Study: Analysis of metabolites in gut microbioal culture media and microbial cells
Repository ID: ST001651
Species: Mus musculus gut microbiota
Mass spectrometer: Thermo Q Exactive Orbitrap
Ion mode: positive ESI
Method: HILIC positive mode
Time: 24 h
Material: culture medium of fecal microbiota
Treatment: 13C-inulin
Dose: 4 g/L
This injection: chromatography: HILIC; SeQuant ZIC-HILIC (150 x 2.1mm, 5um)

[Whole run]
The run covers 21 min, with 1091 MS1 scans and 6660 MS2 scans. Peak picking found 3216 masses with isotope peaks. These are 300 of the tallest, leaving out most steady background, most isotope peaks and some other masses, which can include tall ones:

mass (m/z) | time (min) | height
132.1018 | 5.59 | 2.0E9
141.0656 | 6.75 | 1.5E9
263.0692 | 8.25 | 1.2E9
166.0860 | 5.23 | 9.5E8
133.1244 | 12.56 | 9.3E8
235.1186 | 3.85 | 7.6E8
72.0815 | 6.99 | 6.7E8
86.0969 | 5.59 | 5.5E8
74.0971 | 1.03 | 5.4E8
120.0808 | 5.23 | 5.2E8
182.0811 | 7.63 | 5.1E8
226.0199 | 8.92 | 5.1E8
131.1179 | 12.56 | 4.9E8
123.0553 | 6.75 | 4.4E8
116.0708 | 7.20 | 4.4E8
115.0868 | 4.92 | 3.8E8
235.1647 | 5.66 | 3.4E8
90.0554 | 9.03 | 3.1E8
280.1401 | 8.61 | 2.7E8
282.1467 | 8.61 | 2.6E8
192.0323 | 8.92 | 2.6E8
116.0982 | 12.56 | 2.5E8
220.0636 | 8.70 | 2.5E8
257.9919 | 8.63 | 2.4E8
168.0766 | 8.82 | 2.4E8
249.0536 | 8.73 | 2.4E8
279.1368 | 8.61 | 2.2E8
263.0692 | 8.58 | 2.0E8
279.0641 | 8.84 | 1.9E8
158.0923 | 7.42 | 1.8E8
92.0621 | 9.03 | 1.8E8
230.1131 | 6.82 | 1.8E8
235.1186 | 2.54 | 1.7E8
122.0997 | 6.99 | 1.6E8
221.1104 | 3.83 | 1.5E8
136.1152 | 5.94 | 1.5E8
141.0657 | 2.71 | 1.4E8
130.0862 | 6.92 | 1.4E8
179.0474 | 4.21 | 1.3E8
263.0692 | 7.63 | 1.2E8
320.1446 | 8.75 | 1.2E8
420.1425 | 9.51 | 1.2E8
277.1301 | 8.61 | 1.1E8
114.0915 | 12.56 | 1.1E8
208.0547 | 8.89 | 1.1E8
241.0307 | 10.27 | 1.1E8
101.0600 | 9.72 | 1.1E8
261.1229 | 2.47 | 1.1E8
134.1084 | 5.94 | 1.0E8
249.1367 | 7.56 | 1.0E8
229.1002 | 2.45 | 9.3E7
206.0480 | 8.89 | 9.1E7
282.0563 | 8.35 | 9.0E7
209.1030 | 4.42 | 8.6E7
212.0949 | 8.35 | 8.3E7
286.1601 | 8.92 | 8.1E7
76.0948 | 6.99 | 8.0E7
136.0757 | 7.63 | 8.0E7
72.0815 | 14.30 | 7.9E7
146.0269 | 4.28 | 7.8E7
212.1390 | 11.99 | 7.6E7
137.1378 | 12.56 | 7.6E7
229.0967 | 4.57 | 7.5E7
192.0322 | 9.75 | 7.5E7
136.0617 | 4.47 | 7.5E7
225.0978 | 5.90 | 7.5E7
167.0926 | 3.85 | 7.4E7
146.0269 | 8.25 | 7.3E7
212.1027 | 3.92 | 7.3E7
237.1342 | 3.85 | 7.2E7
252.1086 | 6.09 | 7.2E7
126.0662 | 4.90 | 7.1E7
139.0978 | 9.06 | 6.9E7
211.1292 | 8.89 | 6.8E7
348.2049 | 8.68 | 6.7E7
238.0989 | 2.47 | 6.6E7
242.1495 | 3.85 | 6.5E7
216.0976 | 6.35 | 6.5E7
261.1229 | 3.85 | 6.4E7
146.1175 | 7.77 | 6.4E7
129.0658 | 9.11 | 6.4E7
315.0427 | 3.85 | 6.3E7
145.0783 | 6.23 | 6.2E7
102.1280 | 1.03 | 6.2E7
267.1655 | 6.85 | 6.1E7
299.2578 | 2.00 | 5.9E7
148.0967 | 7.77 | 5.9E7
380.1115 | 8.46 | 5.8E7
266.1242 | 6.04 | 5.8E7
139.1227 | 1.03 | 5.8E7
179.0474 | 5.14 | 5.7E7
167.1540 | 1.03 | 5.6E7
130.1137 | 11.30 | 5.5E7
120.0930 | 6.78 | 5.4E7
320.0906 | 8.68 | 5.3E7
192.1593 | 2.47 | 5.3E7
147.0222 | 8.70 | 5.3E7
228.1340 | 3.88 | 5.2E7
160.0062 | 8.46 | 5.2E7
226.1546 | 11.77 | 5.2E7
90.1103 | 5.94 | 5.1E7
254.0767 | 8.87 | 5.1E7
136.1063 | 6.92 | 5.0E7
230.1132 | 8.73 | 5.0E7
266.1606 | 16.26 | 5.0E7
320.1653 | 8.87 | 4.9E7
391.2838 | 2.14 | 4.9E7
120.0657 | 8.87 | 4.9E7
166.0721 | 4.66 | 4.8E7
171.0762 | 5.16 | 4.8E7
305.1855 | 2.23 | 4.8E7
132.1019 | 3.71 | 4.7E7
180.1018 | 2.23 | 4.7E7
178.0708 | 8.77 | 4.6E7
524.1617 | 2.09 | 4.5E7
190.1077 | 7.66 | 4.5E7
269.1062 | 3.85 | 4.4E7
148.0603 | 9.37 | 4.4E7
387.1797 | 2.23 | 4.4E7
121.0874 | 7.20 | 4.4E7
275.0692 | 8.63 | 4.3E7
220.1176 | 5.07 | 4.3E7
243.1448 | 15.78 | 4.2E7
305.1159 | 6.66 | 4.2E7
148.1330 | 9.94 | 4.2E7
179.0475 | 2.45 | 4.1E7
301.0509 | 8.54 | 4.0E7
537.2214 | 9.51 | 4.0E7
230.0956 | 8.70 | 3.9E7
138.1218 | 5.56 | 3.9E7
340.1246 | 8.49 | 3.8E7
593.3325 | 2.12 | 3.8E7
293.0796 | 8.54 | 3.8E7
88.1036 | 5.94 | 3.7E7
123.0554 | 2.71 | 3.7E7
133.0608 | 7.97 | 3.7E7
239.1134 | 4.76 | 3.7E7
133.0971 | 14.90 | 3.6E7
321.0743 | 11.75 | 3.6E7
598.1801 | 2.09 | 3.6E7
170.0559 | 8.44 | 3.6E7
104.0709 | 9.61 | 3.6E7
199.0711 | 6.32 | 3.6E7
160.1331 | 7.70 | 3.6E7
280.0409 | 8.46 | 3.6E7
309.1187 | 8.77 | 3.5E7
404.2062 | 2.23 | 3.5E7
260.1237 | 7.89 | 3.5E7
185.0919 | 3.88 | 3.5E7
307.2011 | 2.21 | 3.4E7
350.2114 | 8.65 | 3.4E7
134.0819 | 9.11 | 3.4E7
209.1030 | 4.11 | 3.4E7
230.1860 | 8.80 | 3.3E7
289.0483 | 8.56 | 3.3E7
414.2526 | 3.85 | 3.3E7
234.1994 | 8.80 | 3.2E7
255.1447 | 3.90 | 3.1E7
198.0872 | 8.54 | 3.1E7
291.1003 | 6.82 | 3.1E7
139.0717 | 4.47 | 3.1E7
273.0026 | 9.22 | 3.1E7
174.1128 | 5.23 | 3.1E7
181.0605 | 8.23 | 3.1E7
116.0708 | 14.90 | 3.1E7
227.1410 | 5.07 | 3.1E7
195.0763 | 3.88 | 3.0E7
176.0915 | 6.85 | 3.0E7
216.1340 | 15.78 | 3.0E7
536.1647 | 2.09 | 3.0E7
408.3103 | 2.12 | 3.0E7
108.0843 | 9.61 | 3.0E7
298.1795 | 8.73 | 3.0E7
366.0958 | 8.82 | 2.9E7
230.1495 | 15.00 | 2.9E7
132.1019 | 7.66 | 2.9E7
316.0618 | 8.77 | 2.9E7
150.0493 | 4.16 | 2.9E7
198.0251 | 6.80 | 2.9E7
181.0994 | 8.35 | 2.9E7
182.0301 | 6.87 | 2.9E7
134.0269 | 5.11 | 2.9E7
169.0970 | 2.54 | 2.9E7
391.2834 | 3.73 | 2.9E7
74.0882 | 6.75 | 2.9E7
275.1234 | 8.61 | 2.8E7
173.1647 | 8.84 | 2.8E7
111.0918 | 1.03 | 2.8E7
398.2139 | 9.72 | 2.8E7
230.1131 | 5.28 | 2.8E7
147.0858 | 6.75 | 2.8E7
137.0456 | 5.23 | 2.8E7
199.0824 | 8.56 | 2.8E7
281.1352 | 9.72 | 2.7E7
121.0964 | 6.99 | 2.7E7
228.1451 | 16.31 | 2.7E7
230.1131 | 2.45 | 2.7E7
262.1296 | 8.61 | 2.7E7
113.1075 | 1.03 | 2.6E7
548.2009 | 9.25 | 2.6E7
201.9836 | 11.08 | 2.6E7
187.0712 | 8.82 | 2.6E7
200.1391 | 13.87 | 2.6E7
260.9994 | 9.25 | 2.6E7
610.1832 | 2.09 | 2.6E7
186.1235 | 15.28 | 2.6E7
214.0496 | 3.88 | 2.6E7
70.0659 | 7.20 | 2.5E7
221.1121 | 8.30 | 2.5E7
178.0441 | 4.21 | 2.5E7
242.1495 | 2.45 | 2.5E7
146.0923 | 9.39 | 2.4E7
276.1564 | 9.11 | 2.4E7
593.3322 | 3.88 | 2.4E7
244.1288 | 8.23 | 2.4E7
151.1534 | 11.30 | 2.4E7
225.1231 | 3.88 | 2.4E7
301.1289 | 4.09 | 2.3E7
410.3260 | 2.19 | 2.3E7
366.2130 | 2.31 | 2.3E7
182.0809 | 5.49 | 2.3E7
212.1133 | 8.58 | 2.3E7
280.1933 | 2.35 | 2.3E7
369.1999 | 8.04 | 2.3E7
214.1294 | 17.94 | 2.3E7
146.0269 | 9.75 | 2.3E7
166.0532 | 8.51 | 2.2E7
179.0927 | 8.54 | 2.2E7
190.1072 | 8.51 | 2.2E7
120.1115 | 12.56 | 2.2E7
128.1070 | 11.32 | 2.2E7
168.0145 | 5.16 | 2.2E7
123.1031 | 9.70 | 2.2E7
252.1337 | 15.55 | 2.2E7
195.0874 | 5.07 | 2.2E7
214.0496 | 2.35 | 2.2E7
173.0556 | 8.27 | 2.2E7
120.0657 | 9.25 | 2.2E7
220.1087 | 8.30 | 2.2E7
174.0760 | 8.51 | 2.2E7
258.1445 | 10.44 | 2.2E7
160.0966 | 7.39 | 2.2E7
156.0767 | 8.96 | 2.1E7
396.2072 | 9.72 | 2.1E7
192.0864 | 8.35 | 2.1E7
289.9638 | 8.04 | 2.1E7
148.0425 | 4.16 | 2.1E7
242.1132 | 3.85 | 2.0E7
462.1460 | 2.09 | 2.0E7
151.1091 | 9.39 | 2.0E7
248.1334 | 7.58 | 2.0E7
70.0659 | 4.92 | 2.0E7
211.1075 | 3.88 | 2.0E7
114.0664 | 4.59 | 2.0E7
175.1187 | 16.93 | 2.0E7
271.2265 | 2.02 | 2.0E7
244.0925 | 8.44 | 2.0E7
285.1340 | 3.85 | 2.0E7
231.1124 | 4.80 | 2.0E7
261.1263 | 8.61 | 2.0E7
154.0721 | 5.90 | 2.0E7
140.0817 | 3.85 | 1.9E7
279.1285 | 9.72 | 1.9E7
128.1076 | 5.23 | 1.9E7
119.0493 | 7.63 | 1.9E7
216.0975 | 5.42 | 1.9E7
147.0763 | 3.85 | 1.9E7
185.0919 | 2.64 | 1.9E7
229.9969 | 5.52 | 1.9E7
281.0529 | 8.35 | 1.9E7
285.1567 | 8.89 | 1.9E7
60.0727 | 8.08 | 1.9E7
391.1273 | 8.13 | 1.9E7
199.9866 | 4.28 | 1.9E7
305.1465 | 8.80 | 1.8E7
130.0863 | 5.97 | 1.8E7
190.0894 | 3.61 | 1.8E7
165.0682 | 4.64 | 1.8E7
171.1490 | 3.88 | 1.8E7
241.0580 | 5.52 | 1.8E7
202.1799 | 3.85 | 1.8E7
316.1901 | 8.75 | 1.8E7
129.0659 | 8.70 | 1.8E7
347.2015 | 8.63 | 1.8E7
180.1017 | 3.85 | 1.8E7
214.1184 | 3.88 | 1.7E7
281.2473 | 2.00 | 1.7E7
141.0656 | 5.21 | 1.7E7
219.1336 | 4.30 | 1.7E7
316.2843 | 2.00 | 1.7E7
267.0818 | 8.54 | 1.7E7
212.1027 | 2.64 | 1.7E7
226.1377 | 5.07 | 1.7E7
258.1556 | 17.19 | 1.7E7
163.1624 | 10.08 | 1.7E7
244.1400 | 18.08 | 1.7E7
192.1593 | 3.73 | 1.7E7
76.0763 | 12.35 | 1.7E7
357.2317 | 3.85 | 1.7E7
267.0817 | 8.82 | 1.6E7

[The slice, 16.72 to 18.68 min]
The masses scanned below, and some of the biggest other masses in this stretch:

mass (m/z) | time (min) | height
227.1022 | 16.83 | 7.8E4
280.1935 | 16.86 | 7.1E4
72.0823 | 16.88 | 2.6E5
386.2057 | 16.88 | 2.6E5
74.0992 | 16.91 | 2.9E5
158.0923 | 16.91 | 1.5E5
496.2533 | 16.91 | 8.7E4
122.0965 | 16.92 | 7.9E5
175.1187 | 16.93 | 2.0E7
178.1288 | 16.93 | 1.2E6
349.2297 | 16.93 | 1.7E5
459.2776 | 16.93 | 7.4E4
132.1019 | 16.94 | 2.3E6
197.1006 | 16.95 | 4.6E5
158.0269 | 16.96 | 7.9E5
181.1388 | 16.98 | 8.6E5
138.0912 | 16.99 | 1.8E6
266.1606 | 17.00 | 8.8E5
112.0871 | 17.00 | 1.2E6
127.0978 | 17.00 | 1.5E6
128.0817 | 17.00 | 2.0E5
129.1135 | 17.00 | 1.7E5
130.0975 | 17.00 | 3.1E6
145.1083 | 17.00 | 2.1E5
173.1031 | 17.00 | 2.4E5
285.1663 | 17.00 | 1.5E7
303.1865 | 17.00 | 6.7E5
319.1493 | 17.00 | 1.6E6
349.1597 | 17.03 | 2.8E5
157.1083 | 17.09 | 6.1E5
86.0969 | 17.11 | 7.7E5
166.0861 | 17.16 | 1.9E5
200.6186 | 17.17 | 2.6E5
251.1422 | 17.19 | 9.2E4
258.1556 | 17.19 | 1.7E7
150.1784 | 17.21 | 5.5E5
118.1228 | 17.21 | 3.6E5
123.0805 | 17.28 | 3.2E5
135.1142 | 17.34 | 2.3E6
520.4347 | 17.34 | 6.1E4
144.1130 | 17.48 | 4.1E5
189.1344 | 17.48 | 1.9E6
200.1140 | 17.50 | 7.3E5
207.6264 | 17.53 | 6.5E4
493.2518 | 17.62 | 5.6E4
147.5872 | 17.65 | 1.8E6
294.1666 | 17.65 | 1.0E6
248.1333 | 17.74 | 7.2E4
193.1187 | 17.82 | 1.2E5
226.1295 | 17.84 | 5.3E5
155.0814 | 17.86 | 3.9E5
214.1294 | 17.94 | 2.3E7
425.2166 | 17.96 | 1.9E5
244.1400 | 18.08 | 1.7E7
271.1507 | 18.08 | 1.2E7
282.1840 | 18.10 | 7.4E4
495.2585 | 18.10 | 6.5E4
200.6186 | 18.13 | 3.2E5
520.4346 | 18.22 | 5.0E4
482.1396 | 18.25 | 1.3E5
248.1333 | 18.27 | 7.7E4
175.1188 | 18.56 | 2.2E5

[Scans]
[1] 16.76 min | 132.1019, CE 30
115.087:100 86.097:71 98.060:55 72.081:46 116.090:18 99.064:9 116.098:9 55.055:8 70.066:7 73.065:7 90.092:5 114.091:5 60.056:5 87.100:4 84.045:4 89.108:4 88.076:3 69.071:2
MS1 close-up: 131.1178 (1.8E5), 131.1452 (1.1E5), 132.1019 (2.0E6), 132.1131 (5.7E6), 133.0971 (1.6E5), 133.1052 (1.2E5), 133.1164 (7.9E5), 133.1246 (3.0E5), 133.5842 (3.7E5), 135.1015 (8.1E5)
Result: Mass differences fit CH2O2 to 86.097, C2H4O2 to 72.081. Fragment formulas: 98.060 C5H8NO+, 86.097 C5H12N+, 72.081 C4H10N+. Ion C6H14NO2+, likely [M+H]+ of C6H13NO2; structure open. (p = 0.98) Class: Carboxylic acids and derivatives. The spectrum may be mixed.

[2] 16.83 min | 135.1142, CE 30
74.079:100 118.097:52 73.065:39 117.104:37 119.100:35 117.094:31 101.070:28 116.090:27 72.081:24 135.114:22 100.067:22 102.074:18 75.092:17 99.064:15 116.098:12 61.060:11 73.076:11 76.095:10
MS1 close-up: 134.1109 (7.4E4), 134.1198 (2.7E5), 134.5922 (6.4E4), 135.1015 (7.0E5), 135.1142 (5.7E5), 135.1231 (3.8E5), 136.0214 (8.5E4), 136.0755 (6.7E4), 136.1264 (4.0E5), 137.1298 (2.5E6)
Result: Mass differences fit H2O to 117.104. Fragments with one fitting formula: 75.092 C3H11N2+, 73.076 C3H9N2+, 73.065 C4H9O+, 72.081 C4H10N+. No formula scored well. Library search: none. The spectrum may be mixed.

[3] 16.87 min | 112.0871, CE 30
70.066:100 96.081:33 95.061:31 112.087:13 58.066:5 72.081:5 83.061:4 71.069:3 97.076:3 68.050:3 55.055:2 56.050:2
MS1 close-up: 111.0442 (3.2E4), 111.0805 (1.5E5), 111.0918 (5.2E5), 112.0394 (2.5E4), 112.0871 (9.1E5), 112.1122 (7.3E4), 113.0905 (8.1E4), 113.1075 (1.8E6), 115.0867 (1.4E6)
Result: Mass differences fit NH3 to 95.061. Ion formula probably C5H10N3+. Another ion of the same compound would help confirm this. (p = 0.81)

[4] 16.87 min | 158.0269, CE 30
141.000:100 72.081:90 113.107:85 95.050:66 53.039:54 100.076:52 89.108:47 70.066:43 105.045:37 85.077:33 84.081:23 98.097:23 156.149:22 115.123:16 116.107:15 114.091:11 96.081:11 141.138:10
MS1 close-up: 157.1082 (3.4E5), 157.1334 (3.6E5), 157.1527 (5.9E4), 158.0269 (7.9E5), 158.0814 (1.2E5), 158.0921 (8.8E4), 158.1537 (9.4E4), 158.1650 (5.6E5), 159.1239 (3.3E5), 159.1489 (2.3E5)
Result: Mass differences fit NH3 to 141.000. Peaks explained: 141.000 C6H5O2S+, 95.050 C6H7O+, 70.066 C4H8N+, 53.039 C4H5+. Tentatively Benzenesulfonamide, NS(=O)(=O)c1ccccc1 (C6H7NO2S, [M+H]+). Some main peaks are unassigned, so the spectrum may be mixed. The spectrum may be mixed.

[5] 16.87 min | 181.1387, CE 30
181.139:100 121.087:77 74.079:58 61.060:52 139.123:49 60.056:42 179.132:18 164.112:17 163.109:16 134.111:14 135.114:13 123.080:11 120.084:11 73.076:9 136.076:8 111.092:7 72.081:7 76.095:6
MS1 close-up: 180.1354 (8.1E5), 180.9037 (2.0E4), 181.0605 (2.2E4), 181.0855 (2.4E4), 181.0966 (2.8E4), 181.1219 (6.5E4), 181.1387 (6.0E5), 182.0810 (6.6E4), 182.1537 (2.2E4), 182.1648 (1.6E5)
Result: Mass differences fit NH3 to 164.112. No formula scored well. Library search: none.

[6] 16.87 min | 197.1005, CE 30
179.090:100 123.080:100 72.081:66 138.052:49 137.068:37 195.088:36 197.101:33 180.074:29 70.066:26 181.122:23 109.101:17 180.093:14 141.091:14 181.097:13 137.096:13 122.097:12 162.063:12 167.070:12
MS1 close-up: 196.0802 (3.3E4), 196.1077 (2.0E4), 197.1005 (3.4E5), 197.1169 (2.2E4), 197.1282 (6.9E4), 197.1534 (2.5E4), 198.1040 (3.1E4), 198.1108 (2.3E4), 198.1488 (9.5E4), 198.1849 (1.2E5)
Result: Fragments: 179.090 C6H12N4NaO+, 72.081 C4H10N+. Ion C6H14N4NaO2+, likely [M+Na]+ of C6H14N4O2; structure open. (p = 0.99).
Ranked candidates for C6H14N4O2 [M+Na]+: Arginine, NC(N)=NCCCC(N)C(=O)O 17%; not listed 83%

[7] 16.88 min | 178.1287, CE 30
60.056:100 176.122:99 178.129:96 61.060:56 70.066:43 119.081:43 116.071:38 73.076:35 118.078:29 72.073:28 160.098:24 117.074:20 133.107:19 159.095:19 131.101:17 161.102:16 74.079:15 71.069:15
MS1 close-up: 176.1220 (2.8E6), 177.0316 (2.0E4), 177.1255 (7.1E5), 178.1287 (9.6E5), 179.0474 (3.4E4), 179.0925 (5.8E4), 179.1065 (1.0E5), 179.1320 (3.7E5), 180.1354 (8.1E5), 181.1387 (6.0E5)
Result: Mass differences fit NH3 to 161.102, CH3NO to 133.107. Fragments with one fitting formula: 73.076 C3H9N2+. No formula scored well. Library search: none.

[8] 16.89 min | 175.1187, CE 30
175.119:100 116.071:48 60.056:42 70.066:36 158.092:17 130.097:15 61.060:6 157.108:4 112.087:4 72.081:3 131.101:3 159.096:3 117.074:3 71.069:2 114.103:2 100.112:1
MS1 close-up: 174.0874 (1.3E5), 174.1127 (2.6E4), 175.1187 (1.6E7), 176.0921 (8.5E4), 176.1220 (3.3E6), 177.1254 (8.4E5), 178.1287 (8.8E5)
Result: Comes out with scan 6, and together they fit one molecule, C6H14N4O2, as [M+Na]+ there and [M+H]+ here. Losses: H3N (ammonia) to 158.092. Arginine, C6H14N4O2, [M+H]+, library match (level 2). SMILES N=C(N)NCCCC(N)C(=O)O. Class: Organic acids and derivatives > Carboxylic acids and derivatives.

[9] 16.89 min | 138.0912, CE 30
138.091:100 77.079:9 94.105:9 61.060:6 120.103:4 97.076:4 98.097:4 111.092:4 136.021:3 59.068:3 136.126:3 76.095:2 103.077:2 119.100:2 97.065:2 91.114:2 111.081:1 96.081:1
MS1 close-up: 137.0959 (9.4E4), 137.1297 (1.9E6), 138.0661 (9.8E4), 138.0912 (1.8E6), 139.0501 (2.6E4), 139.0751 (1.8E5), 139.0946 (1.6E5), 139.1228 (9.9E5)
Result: Mass differences fit HCN to 111.081, C2H2O to 96.081. Ion formula probably C8H12NO+.

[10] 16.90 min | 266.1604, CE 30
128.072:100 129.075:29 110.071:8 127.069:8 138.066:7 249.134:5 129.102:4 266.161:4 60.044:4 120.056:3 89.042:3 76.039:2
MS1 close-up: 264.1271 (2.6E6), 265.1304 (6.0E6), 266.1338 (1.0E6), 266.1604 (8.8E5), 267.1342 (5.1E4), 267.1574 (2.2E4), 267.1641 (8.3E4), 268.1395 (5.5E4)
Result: The ion is C12H20N5O2+. A better scan would help confirm this. The spectrum may be mixed.

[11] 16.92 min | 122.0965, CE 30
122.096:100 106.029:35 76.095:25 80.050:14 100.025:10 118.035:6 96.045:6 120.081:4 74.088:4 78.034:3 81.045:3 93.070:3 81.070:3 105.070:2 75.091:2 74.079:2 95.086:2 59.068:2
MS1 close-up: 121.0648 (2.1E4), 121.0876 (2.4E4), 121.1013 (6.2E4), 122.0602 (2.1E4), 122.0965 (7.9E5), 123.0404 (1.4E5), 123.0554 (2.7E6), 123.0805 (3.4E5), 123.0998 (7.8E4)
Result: Mass differences fit C3H6 to 80.050. Ion formula probably C8H12N+. Another ion of the same compound would help confirm this.

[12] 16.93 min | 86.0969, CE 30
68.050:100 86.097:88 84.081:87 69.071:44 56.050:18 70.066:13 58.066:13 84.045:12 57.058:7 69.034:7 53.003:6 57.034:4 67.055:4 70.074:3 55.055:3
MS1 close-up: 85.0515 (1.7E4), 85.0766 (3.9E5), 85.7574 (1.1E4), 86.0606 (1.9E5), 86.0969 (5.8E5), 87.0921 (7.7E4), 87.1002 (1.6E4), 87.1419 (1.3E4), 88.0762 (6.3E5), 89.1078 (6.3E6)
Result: Mass differences fit NH3 to 69.071, C2H4 to 58.066. Fragment formulas: 70.066 C4H8N+, 69.071 C5H9+, 58.066 C3H8N+, 56.050 C3H6N+. Ion C5H12N+, likely [M+H]+ of C5H11N; structure open.

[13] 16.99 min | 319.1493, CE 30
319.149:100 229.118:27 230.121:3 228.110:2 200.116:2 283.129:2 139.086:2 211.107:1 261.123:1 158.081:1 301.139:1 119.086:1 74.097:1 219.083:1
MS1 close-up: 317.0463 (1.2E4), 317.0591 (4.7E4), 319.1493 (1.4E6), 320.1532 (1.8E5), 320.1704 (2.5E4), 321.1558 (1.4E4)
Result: Peaks explained: 283.129 C13H19N2O5+, 229.118 C10H17N2O4+, 139.086 C7H11N2O+. Ion formula probably C13H23N2O7+. (p = 0.58).
Ranked candidates for C13H22N2O7 [M+H]+: COC1=C(NCC(O)O)CC(O)(CO)CC1=NC(C)C(=O)O (in silico) 7%; COC1=C(NC(O)C(C)O)CC(O)(CO)CC1=NCC(=O)O 4%; not listed 89%

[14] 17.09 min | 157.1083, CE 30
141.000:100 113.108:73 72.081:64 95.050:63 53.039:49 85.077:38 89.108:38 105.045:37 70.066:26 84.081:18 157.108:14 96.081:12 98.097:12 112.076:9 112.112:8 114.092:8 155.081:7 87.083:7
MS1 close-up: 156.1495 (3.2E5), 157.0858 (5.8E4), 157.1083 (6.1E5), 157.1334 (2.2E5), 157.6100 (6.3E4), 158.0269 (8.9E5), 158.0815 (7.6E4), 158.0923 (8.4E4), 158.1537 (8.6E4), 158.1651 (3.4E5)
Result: Ion formula probably C6H13N4O+. Another ion of the same compound would help confirm this.

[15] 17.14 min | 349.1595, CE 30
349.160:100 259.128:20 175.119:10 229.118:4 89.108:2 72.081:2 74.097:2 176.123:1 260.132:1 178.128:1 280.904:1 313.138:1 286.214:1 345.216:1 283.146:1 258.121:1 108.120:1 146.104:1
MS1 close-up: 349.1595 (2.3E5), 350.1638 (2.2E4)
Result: Fragments with one fitting formula: 89.108 C4H13N2+, 74.097 C4H12N+, 72.081 C4H10N+. No formula scored well. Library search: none.

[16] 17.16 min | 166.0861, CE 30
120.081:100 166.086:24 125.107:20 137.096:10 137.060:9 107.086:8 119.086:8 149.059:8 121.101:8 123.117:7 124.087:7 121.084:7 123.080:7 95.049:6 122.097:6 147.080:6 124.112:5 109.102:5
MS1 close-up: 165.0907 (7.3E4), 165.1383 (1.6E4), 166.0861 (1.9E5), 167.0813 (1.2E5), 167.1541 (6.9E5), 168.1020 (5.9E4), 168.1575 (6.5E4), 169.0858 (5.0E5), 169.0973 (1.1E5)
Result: Mass differences fit CH2O2 to 120.081. Peaks explained: 137.060 C8H9O2+, 120.081 C8H10N+, 107.086 C8H11+. [M+H]+ of C9H11NO2, probably Phenylalanine, NC(Cc1ccccc1)C(=O)O. (p = 0.88). Class: Carboxylic acids and derivatives.
Ranked candidates for C9H11NO2 [M+H]+: Phenylalanine, NC(Cc1ccccc1)C(=O)O 88%; not listed 12%

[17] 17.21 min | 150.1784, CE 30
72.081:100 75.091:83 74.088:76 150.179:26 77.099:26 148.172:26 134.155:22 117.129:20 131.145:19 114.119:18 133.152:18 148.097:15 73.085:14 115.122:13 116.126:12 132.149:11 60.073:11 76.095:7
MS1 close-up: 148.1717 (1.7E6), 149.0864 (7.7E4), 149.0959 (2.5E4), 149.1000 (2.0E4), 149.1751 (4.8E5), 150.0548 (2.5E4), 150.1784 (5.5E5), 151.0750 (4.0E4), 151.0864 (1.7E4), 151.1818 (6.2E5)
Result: Mass differences fit NH3 to 133.152. No formula scored well. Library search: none.

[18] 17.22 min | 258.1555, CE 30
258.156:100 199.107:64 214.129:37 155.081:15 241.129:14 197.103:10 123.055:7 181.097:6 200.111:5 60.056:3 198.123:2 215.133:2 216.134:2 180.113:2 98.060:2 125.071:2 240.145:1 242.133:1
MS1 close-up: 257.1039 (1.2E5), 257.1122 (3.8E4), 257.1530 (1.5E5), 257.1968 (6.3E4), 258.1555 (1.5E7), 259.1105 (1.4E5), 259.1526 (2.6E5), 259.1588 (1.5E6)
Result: Assigned ions: 214.129 C8H16N5O2+, 199.107 C9H15N2O3+, 155.081 C7H11N2O2+. Ion C10H20N5O3+, likely [M+H]+ of C10H19N5O3; structure open. (p = 0.97).
Ranked candidates for C10H19N5O3 [M+H]+: CC(O)C1NC(=O)C(CCCNC(=N)N)NC1=O (in silico) 13%; not listed 87%

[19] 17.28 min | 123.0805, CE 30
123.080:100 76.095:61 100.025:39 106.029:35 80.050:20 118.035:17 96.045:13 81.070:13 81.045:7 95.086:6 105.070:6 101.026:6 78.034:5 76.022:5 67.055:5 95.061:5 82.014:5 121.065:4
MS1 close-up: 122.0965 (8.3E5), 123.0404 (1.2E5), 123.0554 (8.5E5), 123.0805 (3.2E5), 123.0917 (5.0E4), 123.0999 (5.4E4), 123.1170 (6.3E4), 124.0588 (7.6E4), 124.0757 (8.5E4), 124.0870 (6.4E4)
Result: Ion formula probably C8H11O+. The call may need more than this one scan. The spectrum may be mixed.

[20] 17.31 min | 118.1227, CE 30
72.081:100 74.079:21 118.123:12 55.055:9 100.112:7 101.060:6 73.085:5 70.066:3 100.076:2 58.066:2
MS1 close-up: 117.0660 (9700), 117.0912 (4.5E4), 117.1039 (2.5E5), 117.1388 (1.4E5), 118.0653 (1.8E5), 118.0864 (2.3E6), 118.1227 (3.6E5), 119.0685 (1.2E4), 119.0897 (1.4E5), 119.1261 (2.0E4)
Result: Mass differences fit C2H6O to 72.081. Fragments: 100.112 C6H14N+, 72.081 C4H10N+, 55.055 C4H7+. Tentatively N,N-Diethylethanolamine, CCN(CC)CCO (C6H15NO, [M+H]+). (p = 0.61) Class: Organonitrogen compounds. The spectrum may be mixed.
Ranked candidates for C6H15NO [M+H]+: N,N-Diethylethanolamine, CCN(CC)CCO 61%; not listed 39%

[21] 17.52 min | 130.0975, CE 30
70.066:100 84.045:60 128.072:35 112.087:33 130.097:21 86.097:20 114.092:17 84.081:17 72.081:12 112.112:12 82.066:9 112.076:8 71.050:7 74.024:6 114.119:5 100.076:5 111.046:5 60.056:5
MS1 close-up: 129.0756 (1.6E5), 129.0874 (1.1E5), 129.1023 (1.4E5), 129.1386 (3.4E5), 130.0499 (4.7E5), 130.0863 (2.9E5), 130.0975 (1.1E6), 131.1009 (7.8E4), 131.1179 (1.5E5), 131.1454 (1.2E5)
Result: This mass peaks at the same time as that of scan 8, which has this ion among its fragments, so it may be a piece formed before the scan. Without that clue: Fragment formulas: 84.045 C4H6NO+, 70.066 C4H8N+. The ion is C5H12N3O+. May be an in-source fragment. (p = 0.96)

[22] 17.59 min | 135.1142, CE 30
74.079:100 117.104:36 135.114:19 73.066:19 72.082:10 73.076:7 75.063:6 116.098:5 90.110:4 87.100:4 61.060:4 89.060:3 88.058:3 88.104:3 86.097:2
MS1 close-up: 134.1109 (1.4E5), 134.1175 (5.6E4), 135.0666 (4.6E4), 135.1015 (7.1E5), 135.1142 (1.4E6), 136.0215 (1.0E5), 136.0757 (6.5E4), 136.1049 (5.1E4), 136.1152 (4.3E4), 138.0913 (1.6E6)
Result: Mass differences fit H2O to 117.104. Fragments with one fitting formula: 73.076 C3H9N2+, 73.066 C4H9O+, 72.082 C4H10N+. No formula scored well. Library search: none.

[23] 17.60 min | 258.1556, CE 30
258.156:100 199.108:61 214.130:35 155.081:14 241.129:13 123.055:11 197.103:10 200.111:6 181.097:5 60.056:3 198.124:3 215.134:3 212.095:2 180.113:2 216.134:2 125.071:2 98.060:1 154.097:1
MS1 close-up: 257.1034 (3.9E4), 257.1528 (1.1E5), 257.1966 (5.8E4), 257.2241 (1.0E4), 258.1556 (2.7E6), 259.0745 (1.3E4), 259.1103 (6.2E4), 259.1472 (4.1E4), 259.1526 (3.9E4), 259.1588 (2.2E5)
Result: Fragment formulas: 214.130 C8H16N5O2+, 199.108 C9H15N2O3+, 155.081 C7H11N2O2+. Ion C10H20N5O3+, likely [M+H]+ of C10H19N5O3; structure open. (p = 0.95).
Ranked candidates for C10H19N5O3 [M+H]+: CC(O)C1NC(=O)C(CCCNC(=N)N)NC1=O (in silico) 14%; not listed 86%

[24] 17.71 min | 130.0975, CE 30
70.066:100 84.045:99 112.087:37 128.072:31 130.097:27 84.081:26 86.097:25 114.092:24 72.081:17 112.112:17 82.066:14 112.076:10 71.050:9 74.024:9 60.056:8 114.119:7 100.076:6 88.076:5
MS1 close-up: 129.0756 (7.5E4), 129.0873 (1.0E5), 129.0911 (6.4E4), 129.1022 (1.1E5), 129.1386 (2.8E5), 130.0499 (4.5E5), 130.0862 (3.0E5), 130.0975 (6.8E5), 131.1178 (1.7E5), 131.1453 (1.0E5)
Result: This mass peaks at the same time as that of scan 8, whose fragments include this mass, so it may be a piece broken off in the ion source. Without that clue: Assigned ions: 84.045 C4H6NO+, 70.066 C4H8N+. The ion is C5H12N3O+. May be an in-source fragment. (p = 0.96)

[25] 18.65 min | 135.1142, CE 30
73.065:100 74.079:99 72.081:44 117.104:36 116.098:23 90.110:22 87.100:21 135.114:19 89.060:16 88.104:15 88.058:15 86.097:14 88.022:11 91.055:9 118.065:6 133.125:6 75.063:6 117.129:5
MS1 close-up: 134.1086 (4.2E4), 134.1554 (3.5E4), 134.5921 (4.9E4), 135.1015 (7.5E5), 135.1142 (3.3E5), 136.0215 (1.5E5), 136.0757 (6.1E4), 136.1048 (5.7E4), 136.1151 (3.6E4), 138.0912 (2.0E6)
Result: Mass differences fit H2O to 117.104. Fragments with one fitting formula: 89.060 C4H9O2+, 86.097 C5H12N+, 73.065 C4H9O+, 72.081 C4H10N+. No formula scored well. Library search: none. The spectrum may be mixed.

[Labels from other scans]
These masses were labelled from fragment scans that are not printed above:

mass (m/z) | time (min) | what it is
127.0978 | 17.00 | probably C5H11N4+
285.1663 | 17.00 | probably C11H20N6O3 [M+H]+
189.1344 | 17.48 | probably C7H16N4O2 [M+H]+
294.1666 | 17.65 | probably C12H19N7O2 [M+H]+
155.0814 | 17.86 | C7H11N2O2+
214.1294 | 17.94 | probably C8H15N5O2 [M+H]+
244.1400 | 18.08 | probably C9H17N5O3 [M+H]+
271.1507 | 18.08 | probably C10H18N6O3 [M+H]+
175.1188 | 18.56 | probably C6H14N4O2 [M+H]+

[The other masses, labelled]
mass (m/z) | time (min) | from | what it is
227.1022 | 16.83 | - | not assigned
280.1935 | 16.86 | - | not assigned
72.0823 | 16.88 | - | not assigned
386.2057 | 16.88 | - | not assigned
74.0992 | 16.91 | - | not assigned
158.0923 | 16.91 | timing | probably [M+H-NH3]+ of the molecule that gives 175.1187 (putatively Arginine)
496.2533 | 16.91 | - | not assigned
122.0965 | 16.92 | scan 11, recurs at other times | tentatively C8H12N+ (perhaps background, or a peak's tail)
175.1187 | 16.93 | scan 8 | putatively Arginine, C6H14N4O2 [M+H]+
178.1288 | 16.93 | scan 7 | not assigned
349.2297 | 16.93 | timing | probably [2M+H]+ of the molecule that gives 175.1187 (putatively Arginine)
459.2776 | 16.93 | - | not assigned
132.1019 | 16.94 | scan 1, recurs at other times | probably C6H13NO2 [M+H]+ (the spectrum may be mixed) (perhaps background, or a peak's tail)
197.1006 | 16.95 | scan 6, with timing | probably [M+Na]+ of the molecule that gives 175.1187 (putatively Arginine)
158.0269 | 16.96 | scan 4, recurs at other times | tentatively Benzenesulfonamide, C6H7NO2S [M+H]+ (the spectrum may be mixed) (perhaps background, or a peak's tail)
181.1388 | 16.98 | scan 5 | not assigned
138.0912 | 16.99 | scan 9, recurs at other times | tentatively C8H12NO+ (perhaps background, or a peak's tail)
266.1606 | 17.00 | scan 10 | probably C12H20N5O2+ (the spectrum may be mixed)
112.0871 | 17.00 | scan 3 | tentatively C5H10N3+
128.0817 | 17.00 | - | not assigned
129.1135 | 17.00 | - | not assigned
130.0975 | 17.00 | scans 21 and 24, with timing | C5H12N3O+, probably an in-source fragment of the molecule that gives 175.1187 (putatively Arginine)
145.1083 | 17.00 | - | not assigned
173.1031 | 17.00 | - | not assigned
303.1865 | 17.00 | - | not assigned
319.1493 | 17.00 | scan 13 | tentatively C13H23N2O7+
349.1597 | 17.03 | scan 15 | not assigned
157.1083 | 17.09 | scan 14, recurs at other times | tentatively C6H13N4O+ (perhaps background, or a peak's tail)
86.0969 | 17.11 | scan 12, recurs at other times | probably C5H11N [M+H]+ (perhaps background, or a peak's tail)
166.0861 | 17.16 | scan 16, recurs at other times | likely Phenylalanine, C9H11NO2 [M+H]+ (perhaps background, or a peak's tail)
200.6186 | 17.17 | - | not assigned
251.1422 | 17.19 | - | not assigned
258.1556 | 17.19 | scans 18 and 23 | probably C10H19N5O3 [M+H]+
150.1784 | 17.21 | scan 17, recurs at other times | not assigned (perhaps background, or a peak's tail)
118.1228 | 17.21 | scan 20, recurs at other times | tentatively N,N-Diethylethanolamine, C6H15NO [M+H]+ (the spectrum may be mixed), usually a lab contaminant (perhaps background, or a peak's tail)
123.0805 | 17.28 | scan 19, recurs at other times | tentatively C8H11O+ (the spectrum may be mixed) (perhaps background, or a peak's tail)
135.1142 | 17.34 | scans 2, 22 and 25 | not assigned
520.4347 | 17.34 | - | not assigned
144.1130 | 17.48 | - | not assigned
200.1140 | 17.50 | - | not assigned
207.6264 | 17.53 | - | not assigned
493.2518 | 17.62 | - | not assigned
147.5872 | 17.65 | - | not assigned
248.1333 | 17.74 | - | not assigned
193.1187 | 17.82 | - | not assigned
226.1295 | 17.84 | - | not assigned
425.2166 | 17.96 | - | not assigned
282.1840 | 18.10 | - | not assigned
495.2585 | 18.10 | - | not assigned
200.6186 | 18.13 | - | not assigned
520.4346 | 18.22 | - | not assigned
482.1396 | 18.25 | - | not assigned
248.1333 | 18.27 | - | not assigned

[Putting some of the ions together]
- At 16.93 min, 5 masses probably come from one molecule, putatively Arginine (C6H14N4O2): 175.1187 [M+H]+, 197.1006 [M+Na]+, 349.2297 [2M+H]+, 158.0923 [M+H-NH3]+ and 130.0975 fragment.